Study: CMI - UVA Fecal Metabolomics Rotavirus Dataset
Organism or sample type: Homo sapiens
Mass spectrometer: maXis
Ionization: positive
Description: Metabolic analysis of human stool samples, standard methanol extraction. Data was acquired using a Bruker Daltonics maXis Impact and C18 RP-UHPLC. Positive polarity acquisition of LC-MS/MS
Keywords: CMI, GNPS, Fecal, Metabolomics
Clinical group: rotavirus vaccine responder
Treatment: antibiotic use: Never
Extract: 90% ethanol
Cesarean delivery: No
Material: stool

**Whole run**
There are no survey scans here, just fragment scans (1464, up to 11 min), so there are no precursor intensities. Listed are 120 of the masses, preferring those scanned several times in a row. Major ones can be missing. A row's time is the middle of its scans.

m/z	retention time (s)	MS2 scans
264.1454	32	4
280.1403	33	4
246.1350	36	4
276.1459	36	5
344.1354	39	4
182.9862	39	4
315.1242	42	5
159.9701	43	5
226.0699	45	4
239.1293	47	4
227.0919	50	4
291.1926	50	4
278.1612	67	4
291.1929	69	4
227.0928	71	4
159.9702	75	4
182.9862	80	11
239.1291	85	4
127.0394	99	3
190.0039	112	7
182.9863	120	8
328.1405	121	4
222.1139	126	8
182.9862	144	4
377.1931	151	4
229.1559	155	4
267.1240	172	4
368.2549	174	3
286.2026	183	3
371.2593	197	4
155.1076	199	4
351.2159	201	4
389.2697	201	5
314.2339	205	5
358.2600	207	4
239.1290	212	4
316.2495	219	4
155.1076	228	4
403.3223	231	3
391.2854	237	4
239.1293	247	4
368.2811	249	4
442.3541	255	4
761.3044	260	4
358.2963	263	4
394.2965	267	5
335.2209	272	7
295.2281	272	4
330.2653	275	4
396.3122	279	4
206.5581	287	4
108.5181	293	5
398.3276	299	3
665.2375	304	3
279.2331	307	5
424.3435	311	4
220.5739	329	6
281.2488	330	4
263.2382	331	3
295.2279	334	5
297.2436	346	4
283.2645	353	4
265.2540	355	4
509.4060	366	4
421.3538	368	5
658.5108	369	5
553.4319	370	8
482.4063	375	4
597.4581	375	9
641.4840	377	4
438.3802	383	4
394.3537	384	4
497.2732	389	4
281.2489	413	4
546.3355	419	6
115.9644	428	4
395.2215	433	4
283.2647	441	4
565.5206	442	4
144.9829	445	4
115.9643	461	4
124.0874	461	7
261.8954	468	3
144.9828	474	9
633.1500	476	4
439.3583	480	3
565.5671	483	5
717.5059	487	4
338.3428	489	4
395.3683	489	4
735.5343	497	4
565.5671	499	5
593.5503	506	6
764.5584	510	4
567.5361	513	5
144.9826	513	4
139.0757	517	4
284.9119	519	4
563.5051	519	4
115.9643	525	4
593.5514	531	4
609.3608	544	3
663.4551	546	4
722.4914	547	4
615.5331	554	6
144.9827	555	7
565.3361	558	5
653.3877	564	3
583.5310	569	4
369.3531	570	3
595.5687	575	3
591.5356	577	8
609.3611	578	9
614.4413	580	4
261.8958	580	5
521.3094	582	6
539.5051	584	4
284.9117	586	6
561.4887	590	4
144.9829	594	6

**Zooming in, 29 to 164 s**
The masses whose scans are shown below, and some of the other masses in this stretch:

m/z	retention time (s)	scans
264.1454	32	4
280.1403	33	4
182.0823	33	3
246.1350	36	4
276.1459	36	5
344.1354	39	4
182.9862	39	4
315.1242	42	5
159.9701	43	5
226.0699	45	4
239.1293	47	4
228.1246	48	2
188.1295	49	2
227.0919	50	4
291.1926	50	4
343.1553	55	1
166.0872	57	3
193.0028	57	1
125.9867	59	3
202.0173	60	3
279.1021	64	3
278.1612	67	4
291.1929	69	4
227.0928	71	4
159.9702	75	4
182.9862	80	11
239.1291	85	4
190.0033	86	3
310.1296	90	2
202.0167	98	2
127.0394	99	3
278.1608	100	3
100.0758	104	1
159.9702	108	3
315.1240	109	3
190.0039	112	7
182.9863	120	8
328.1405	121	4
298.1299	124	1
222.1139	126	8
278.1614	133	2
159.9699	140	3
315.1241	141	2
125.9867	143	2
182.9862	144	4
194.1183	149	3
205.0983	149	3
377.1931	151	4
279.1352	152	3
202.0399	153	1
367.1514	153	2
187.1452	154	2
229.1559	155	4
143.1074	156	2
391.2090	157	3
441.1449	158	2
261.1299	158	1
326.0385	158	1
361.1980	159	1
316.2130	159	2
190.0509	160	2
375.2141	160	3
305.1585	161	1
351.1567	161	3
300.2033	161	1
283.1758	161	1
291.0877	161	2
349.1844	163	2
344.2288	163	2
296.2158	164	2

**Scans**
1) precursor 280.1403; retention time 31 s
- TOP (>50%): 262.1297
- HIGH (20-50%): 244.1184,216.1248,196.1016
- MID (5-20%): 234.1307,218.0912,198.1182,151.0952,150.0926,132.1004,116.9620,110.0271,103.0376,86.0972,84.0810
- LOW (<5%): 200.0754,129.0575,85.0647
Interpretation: C11H22NO7+; most likely C11H21NO7 as [M+H]+. No structure assigned.
Ranked candidates for C11H21NO7 [M+H]+:
  CC(C)C(NCC(=O)C(O)C(O)C(O)CO)C(=O)O: 0.19
  N-(1-deoxy-fructopyranos-1-yl)-valine betaine, CC(C)C(NCC1(O)OCC(O)C(O)C1O)C(=O)O: 0.14
  N-(1-Deoxy-1-fructosyl)valine, CC(C)C(NCC1(O)OC(CO)C(O)C1O)C(=O)O: 0.07
  something else: 0.60
Annotated peaks:
  84.0810 C5H10N+
  85.0647 C5H9O+
  86.0972 C5H12N+
  150.0926 C9H12NO+
  216.1248 C10H18NO4+ (CH2O2 + H2O lost)
  244.1184 C11H18NO5+ (2 H2O lost)
  262.1297 C11H20NO6+ (H2O lost)

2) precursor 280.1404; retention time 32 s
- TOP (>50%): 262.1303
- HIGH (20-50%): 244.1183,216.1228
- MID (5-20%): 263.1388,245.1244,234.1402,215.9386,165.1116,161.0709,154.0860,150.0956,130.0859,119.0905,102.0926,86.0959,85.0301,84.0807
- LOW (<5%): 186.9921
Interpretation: Best ion formula, uncertain: C11H22NO7+.
Ranked candidates for C11H21NO7 [M+H]+:
  CC(C)C(NCC(=O)C(O)C(O)C(O)CO)C(=O)O: 0.15
  N-(1-deoxy-fructopyranos-1-yl)-valine betaine, CC(C)C(NCC1(O)OCC(O)C(O)C1O)C(=O)O: 0.08
  N-(1-Deoxy-1-fructosyl)valine, CC(C)C(NCC1(O)OC(CO)C(O)C1O)C(=O)O: 0.06
  O=C(O)C1CCCN1CC(O)C(O)C(O)C(O)CO (in silico): 0.05
  something else: 0.66
Annotated peaks:
  84.0807 C5H10N+
  86.0959 C5H12N+
  102.0926 C5H12NO+
  130.0859 C6H12NO2+
  154.0860 C8H12NO2+
  244.1183 C11H18NO5+ (2 H2O lost)
  262.1303 C11H20NO6+ (H2O lost)

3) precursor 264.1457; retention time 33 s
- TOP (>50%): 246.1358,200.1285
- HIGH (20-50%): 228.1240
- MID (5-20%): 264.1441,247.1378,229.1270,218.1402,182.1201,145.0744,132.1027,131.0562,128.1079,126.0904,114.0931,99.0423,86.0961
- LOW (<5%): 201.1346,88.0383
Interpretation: C11H22NO6+; most likely C11H21NO6 as [M+H]+. No structure assigned. A better scan would help confirm this.
Annotated peaks:
  86.0961 C5H12N+
  128.1079 C7H14NO+
  132.1027 C6H14NO2+
  200.1285 C10H18NO3+ (CH2O2 + H2O lost)
  218.1402 C10H20NO4+ (CH2O2 lost)
  228.1240 C11H18NO4+ (2 H2O lost)
  264.1441 C11H22NO6+ (precursor)

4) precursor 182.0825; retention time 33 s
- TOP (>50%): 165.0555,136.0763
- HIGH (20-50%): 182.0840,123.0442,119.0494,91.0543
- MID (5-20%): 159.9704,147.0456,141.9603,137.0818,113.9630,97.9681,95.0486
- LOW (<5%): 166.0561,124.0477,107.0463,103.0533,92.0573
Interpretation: Likely Tyrosine, NC(Cc1ccc(O)cc1)C(=O)O (C9H11NO3, [M+H]+). Class: Carboxylic acids and derivatives. A better scan would help confirm this.
Ranked candidates for C9H11NO3 [M+H]+:
  Tyrosine, NC(Cc1ccc(O)cc1)C(=O)O: 0.81
  something else: 0.19
Annotated peaks:
  91.0543 C7H7+ benzyl/tropylium
  95.0486 C6H7O+ (piece *c1ccc(O)cc1)
  119.0494 C8H7O+ (CH5NO2 lost)
  123.0442 C7H7O2+ (C2H5NO lost)
  136.0763 C8H10NO+ tyrosine immonium
  147.0456 C9H7O2+ (H2O + NH3 lost)
  165.0555 C9H9O3+ (NH3 lost)
  182.0840 C9H12NO3+ (precursor)

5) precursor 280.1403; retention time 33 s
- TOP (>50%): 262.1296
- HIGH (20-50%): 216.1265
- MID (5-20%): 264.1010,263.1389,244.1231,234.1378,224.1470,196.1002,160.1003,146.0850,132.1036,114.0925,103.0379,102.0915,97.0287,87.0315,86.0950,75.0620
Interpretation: Best ion formula, uncertain: C11H22NO7+. A better scan would help confirm this.
Ranked candidates for C11H21NO7 [M+H]+:
  CC(C)C(NCC(=O)C(O)C(O)C(O)CO)C(=O)O: 0.22
  N-(1-deoxy-fructopyranos-1-yl)-valine betaine, CC(C)C(NCC1(O)OCC(O)C(O)C1O)C(=O)O: 0.14
  N-(1-Deoxy-1-fructosyl)valine, CC(C)C(NCC1(O)OC(CO)C(O)C1O)C(=O)O: 0.09
  something else: 0.55
Annotated peaks:
  97.0287 C5H5O2+
  102.0915 C5H12NO+
  114.0925 C6H12NO+
  262.1296 C11H20NO6+ (H2O lost)

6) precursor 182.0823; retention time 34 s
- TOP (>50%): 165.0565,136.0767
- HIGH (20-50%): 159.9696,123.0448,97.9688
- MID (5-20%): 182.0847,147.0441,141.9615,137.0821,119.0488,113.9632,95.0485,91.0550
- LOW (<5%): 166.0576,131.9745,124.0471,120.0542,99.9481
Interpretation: Likely Tyrosine, NC(Cc1ccc(O)cc1)C(=O)O (C9H11NO3, [M+H]+). A better scan would help confirm this.
Ranked candidates for C9H11NO3 [M+H]+:
  Tyrosine, NC(Cc1ccc(O)cc1)C(=O)O: 0.87
  something else: 0.13
Annotated peaks:
  91.0550 C7H7+ benzyl/tropylium
  119.0488 C8H7O+ (CH5NO2 lost)
  123.0448 C7H7O2+ (C2H5NO lost)
  136.0767 C8H10NO+ tyrosine immonium
  147.0441 C9H7O2+ (H2O + NH3 lost)

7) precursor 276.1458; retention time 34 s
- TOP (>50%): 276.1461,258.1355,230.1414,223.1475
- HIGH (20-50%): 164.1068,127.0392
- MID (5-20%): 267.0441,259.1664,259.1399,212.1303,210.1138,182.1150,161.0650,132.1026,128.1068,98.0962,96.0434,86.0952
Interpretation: Composition C12H22NO6+; not identified further. A better scan would help confirm this.

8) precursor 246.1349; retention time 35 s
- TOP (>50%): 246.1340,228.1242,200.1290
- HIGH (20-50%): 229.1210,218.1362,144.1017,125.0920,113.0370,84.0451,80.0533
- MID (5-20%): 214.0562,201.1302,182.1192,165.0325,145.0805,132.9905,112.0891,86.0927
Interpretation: Elutes with scan 3, and together they fit one molecule, C11H21NO6, as [M+H]+ there and [M+H-H2O]+ here. The ion is then C11H20NO5+.

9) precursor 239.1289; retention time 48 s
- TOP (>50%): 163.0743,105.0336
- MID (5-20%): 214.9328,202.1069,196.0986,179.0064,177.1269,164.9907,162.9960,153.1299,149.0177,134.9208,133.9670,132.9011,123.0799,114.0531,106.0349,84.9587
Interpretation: Best ion formula, uncertain: C13H19O4+. A better scan would help confirm this. Some main peaks are unassigned, so the spectrum may be mixed.

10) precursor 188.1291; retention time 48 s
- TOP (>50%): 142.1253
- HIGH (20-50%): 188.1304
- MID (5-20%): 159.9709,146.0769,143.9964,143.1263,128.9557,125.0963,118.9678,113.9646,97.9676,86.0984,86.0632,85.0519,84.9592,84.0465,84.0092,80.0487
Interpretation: C9H18NO3+; most likely C9H17NO3 as [M+H]+. No structure assigned.

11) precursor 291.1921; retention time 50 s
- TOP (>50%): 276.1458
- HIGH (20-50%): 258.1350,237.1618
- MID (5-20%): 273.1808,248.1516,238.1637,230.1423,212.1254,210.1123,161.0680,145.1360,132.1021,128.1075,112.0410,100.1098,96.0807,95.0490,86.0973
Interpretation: Best ion formula, uncertain: C13H27N2O5+. A better scan would help confirm this. Some main peaks are unassigned, so the spectrum may be mixed.

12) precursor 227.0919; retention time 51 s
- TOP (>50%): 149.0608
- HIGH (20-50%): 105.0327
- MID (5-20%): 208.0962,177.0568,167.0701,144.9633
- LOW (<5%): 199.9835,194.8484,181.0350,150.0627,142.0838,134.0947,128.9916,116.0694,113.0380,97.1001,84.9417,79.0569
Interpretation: Best ion formula, uncertain: C11H15O5+.
Ranked candidates for C11H14O5 [M+H]+:
  COC(=O)C1=COC(O)C2C(C=O)CCC12: 0.14
  Genipin, COC(=O)C1=COC(O)C2C(CO)=CCC12: 0.07
  methyl 5-[(1R)-1-hydroxyethyl]-gamma-oxofuran-2-butanoate, COC(=O)CCC(=O)c1ccc(C(C)O)o1: 0.04
  something else: 0.75
Annotated peaks:
  149.0608 C9H9O2+ (C2H6O3 lost)
  167.0701 C9H11O3+ (C2H4O2 lost)

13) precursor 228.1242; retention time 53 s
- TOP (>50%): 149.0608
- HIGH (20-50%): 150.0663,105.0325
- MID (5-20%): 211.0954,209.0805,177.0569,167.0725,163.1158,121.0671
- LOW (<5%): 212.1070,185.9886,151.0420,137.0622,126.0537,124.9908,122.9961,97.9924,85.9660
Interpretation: Best ion formula, uncertain: C11H18NO4+.
Annotated peaks:
  149.0608 C9H9O2+

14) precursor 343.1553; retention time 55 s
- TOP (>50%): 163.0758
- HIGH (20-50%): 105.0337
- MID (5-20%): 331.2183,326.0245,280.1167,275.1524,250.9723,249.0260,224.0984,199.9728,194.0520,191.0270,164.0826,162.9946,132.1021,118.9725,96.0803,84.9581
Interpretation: [M+H]+ of C20H22O5; a weak lead is Di(propylene glycol) dibenzoate, CC(COCC(C)OC(=O)c1ccccc1)OC(=O)c1ccccc1 or something close to it. Some main peaks are unassigned, so the spectrum may be mixed.

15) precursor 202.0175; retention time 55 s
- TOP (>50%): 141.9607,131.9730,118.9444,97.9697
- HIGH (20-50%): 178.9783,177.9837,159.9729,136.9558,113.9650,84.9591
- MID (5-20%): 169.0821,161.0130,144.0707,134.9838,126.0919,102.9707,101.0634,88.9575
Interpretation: Reads as inorganic or metal-containing ion.

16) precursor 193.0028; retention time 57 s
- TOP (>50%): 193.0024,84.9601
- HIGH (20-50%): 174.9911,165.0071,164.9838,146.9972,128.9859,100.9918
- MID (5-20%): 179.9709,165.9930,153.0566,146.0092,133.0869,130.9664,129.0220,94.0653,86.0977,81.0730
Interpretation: Neutral losses: H2O to 174.9911, CO to 165.0071, CH2O2 to 146.9972, CH2O2 + H2O to 128.9859. No confident formula. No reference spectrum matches.

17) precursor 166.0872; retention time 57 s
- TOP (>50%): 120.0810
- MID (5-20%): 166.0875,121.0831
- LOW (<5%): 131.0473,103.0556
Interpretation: Composition C9H12NO2+; not identified further. Class: Carboxylic acids and derivatives.
Annotated peaks:
  120.0810 C8H10N+ (CH2O2 lost)
  166.0875 C9H12NO2+ (precursor)

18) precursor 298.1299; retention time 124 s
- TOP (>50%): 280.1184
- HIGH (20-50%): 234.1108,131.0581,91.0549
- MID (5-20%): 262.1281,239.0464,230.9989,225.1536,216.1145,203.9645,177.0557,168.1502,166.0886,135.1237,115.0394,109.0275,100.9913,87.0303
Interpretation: Composition C14H20NO6+; not identified further.
Ranked candidates for C14H19NO6 [M+H]+:
  COc1ccc(C=NC2C(O)OC(CO)C(O)C2O)cc1: 0.14
  something else: 0.86
Annotated peaks:
  91.0549 C7H7+
  115.0394 C5H7O3+
  177.0557 C10H9O3+
  280.1184 C14H18NO5+ (H2O lost)

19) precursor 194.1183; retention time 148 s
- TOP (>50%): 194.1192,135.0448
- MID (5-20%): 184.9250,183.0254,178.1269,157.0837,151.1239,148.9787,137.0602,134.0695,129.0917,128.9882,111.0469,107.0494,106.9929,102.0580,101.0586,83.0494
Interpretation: Composition C11H16NO2+; not identified further.
Annotated peaks:
  83.0494 C5H7O+
  107.0494 C7H7O+ (C4H9NO lost)
  129.0917 C7H13O2+ (C4H3N lost)
  135.0448 C8H7O2+ (C3H9N lost)
  137.0602 C8H9O2+ (C3H7N lost)
  194.1192 C11H16NO2+ (precursor)

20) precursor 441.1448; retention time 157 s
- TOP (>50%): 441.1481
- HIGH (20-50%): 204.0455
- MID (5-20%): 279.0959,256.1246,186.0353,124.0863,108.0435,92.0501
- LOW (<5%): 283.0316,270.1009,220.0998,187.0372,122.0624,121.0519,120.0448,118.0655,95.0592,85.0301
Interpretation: Best ion formula, uncertain: C18H25N4O7S+.
Ranked candidates for C18H24N4O7S [M+H]+:
  Cc1cc(C)nc(NS(=O)(=O)c2ccc(NC3OC(CO)C(O)C(O)C3O)cc2)n1: 0.38
  something else: 0.62
Annotated peaks:
  92.0501 C6H6N+
  108.0435 C4H4N4+•
  118.0655 C8H8N+
  120.0448 C7H6NO+
  121.0519 C5H5N4+
  256.1246 C12H20N2O2S+•
  283.0316 C9H7N4O7+
  441.1481 C18H25N4O7S+ (precursor)

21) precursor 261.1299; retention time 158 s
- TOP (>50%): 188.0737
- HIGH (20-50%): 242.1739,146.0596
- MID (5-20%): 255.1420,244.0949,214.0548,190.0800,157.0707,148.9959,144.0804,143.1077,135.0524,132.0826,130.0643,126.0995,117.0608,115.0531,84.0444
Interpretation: No confident formula. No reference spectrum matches.

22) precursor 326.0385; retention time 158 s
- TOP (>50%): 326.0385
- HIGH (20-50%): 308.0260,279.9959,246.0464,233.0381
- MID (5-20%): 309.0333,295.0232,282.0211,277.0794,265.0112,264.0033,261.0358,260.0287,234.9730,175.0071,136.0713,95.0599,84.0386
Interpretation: Likely Urothion, CSc1c(C(O)CO)sc2nc3nc(N)[nH]c(=O)c3nc12 (C11H11N5O3S2, [M+H]+).

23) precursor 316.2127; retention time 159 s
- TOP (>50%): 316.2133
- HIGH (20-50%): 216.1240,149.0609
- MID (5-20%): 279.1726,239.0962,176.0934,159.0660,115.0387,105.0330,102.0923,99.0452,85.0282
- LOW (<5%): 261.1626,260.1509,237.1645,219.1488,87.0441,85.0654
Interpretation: [M+H]+ of C16H29NO5; a weak lead is COC(=O)CCC(=O)OCCN1C(C)(C)CC(O)CC1(C)C or something close to it.
Ranked candidates for C16H29NO5 [M+H]+:
  COC(=O)CCC(=O)OCCN1C(C)(C)CC(O)CC1(C)C: 0.41
  C=C(CC(=O)OC)OOCCN1C(C)(C)CC(O)CC1(C)C: 0.07
  COC(=O)CCC(=O)OCCN1C(C)(C)CCC(O)C1(C)C: 0.05
  something else: 0.47
Annotated peaks:
  85.0282 C4H5O2+
  85.0654 C5H9O+
  87.0441 C4H7O2+
  99.0452 C5H7O2+
  102.0923 C5H12NO+
  105.0330 C7H5O+
  115.0387 C5H7O3+
  149.0609 C9H9O2+
  159.0660 C7H11O4+
  176.0934 C7H14NO4+
  216.1240 C10H18NO4+
  260.1509 C12H22NO5+ (C4H8 lost)
  316.2133 C16H30NO5+ (precursor)

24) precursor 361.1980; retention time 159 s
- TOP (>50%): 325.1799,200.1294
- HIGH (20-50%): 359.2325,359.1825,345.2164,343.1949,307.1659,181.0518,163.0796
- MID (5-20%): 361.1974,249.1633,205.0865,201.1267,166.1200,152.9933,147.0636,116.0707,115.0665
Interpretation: Best ion formula, uncertain: C16H29N2O7+. A better scan would help confirm this.

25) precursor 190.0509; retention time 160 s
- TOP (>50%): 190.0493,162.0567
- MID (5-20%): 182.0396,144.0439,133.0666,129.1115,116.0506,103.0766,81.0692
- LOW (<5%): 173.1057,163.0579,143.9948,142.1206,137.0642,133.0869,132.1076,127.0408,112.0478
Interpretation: C10H8NO3+; most likely C10H7NO3 as [M+H]+. No structure assigned.

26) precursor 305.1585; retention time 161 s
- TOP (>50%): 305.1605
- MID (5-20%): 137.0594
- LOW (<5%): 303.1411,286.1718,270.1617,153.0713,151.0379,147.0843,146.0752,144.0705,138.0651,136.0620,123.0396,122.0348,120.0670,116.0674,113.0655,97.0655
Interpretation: Small ions: 122.0348 C5H4N3O+, 97.0655 C6H9O+. No confident formula. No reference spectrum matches.

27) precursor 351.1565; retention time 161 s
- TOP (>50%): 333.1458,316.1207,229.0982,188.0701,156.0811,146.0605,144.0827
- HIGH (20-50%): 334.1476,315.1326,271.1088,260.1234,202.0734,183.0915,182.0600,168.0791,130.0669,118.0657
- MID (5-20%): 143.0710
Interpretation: C17H23N2O6+; most likely C17H22N2O6 as [M+H]+. No structure assigned.
Annotated peaks:
  118.0657 C8H8N+
  143.0710 C7H11O3+
  146.0605 C9H8NO+
  156.0811 C11H10N+
  168.0791 C9H12O3+•
  182.0600 C12H8NO+
  183.0915 C12H11N2+
  229.0982 C13H13N2O2+
  271.1088 C15H15N2O3+
  316.1207 C17H18NO5+ (H2O + NH3 lost)
  333.1458 C17H21N2O5+ (H2O lost)

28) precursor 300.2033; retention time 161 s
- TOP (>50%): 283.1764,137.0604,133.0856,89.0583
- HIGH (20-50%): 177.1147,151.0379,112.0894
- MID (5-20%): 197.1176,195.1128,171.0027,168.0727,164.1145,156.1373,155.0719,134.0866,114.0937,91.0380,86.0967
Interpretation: Composition C12H30NO7+; not identified further. A better scan would help confirm this.

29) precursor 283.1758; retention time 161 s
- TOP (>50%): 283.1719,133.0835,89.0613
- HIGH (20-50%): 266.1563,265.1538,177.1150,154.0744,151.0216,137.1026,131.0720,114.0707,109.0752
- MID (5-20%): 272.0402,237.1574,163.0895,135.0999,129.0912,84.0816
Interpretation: Small ions: 84.0816 C5H10N+. No confident formula. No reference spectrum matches.

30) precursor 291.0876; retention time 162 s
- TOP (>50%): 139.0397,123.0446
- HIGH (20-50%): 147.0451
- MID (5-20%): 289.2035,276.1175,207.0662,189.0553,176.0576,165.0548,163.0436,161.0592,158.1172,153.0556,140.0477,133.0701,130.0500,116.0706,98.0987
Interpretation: Likely epicatechin, Oc1cc(O)c2c(c1)OC(c1ccc(O)c(O)c1)C(O)C2 (C15H14O6, [M+H]+). Class: Flavonoids.
Ranked candidates for C15H14O6 [M+H]+:
  epicatechin, Oc1cc(O)c2c(c1)OC(c1ccc(O)c(O)c1)C(O)C2: 0.78
  something else: 0.22
Annotated peaks:
  123.0446 C7H7O2+
  139.0397 C7H7O3+
  147.0451 C9H7O2+
  153.0556 C8H9O3+
  165.0548 C9H9O3+
  189.0553 C11H9O3+
  207.0662 C11H11O4+ (C4H4O2 lost)

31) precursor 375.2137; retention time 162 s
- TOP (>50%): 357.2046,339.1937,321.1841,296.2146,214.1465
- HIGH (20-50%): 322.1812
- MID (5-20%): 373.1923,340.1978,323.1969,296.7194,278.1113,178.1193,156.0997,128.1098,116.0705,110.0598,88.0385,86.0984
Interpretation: Composition C17H31N2O7+; not identified further. A better scan would help confirm this.

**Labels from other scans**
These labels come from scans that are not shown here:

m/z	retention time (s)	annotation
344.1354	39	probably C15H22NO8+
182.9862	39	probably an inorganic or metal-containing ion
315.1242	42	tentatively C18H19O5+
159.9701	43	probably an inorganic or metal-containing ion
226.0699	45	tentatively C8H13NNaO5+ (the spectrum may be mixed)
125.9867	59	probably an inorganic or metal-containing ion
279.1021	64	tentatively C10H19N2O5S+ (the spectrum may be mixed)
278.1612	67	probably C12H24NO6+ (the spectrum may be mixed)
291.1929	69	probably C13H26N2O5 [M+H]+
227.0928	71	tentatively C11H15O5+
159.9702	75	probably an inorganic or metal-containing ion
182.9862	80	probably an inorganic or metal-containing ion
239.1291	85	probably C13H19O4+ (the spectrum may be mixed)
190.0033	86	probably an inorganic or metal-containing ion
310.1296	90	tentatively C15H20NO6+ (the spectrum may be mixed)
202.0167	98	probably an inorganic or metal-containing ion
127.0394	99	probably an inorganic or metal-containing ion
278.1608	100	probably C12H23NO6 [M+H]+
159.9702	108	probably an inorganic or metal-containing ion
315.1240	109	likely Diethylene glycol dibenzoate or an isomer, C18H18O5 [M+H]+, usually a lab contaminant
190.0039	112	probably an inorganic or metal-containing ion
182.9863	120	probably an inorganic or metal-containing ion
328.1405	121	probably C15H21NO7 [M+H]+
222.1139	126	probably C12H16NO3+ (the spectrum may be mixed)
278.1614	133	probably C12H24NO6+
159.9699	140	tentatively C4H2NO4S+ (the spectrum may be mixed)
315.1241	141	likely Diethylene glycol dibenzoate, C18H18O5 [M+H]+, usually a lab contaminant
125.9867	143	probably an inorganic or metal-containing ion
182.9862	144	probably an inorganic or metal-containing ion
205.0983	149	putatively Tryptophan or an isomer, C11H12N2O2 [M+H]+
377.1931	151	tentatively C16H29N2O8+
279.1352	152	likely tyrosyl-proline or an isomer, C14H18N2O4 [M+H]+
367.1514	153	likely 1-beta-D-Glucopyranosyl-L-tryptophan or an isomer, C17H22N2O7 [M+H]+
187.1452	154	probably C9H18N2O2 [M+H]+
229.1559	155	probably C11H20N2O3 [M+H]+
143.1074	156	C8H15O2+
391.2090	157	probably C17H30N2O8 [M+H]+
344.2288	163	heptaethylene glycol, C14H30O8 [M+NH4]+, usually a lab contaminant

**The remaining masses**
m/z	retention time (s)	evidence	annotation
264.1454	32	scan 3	probably C11H21NO6 [M+H]+
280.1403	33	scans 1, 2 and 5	probably C11H21NO7 [M+H]+
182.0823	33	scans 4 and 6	likely Tyrosine, C9H11NO3 [M+H]+
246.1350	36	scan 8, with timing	probably [M+H-H2O]+ of the molecule that gives 264.1454 (C11H21NO6)
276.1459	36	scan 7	probably C12H22NO6+
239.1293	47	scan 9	tentatively C13H19O4+ (the spectrum may be mixed)
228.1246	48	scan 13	tentatively C11H18NO4+
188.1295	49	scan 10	probably C9H17NO3 [M+H]+
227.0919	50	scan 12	tentatively C11H15O5+
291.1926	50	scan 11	tentatively C13H27N2O5+ (the spectrum may be mixed)
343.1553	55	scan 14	tentatively Di(propylene glycol) dibenzoate or an isomer, C20H22O5 [M+H]+ (the spectrum may be mixed), usually a lab contaminant
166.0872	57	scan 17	C9H12NO2+
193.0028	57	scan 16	unknown
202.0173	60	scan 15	probably an inorganic or metal-containing ion
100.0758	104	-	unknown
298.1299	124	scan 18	C14H20NO6+
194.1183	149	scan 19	C11H16NO2+
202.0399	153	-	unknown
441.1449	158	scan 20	tentatively C18H25N4O7S+
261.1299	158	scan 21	unknown
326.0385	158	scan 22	likely Urothion, C11H11N5O3S2 [M+H]+
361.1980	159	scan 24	tentatively C16H29N2O7+
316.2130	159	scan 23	tentatively COC(=O)CCC(=O)OCCN1C(C)(C)CC(O)CC1(C)C or an isomer, C16H29NO5 [M+H]+, usually a lab contaminant
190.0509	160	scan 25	probably C10H7NO3 [M+H]+
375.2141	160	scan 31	probably C17H31N2O7+
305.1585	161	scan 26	unknown
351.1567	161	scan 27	probably C17H22N2O6 [M+H]+
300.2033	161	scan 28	probably C12H30NO7+
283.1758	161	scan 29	unknown
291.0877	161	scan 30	likely epicatechin, C15H14O6 [M+H]+
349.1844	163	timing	probably [M+Na]+ of the molecule that gives 344.2288 (heptaethylene glycol), usually a lab contaminant
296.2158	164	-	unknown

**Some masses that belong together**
- At 32 s, 2 masses probably come from one molecule, C11H21NO6: 264.1454 [M+H]+ and 246.1350 [M+H-H2O]+.
- At 163 s, 2 masses probably come from one molecule, heptaethylene glycol (C14H30O8), usually a lab contaminant: 344.2288 [M+NH4]+ and 349.1844 [M+Na]+.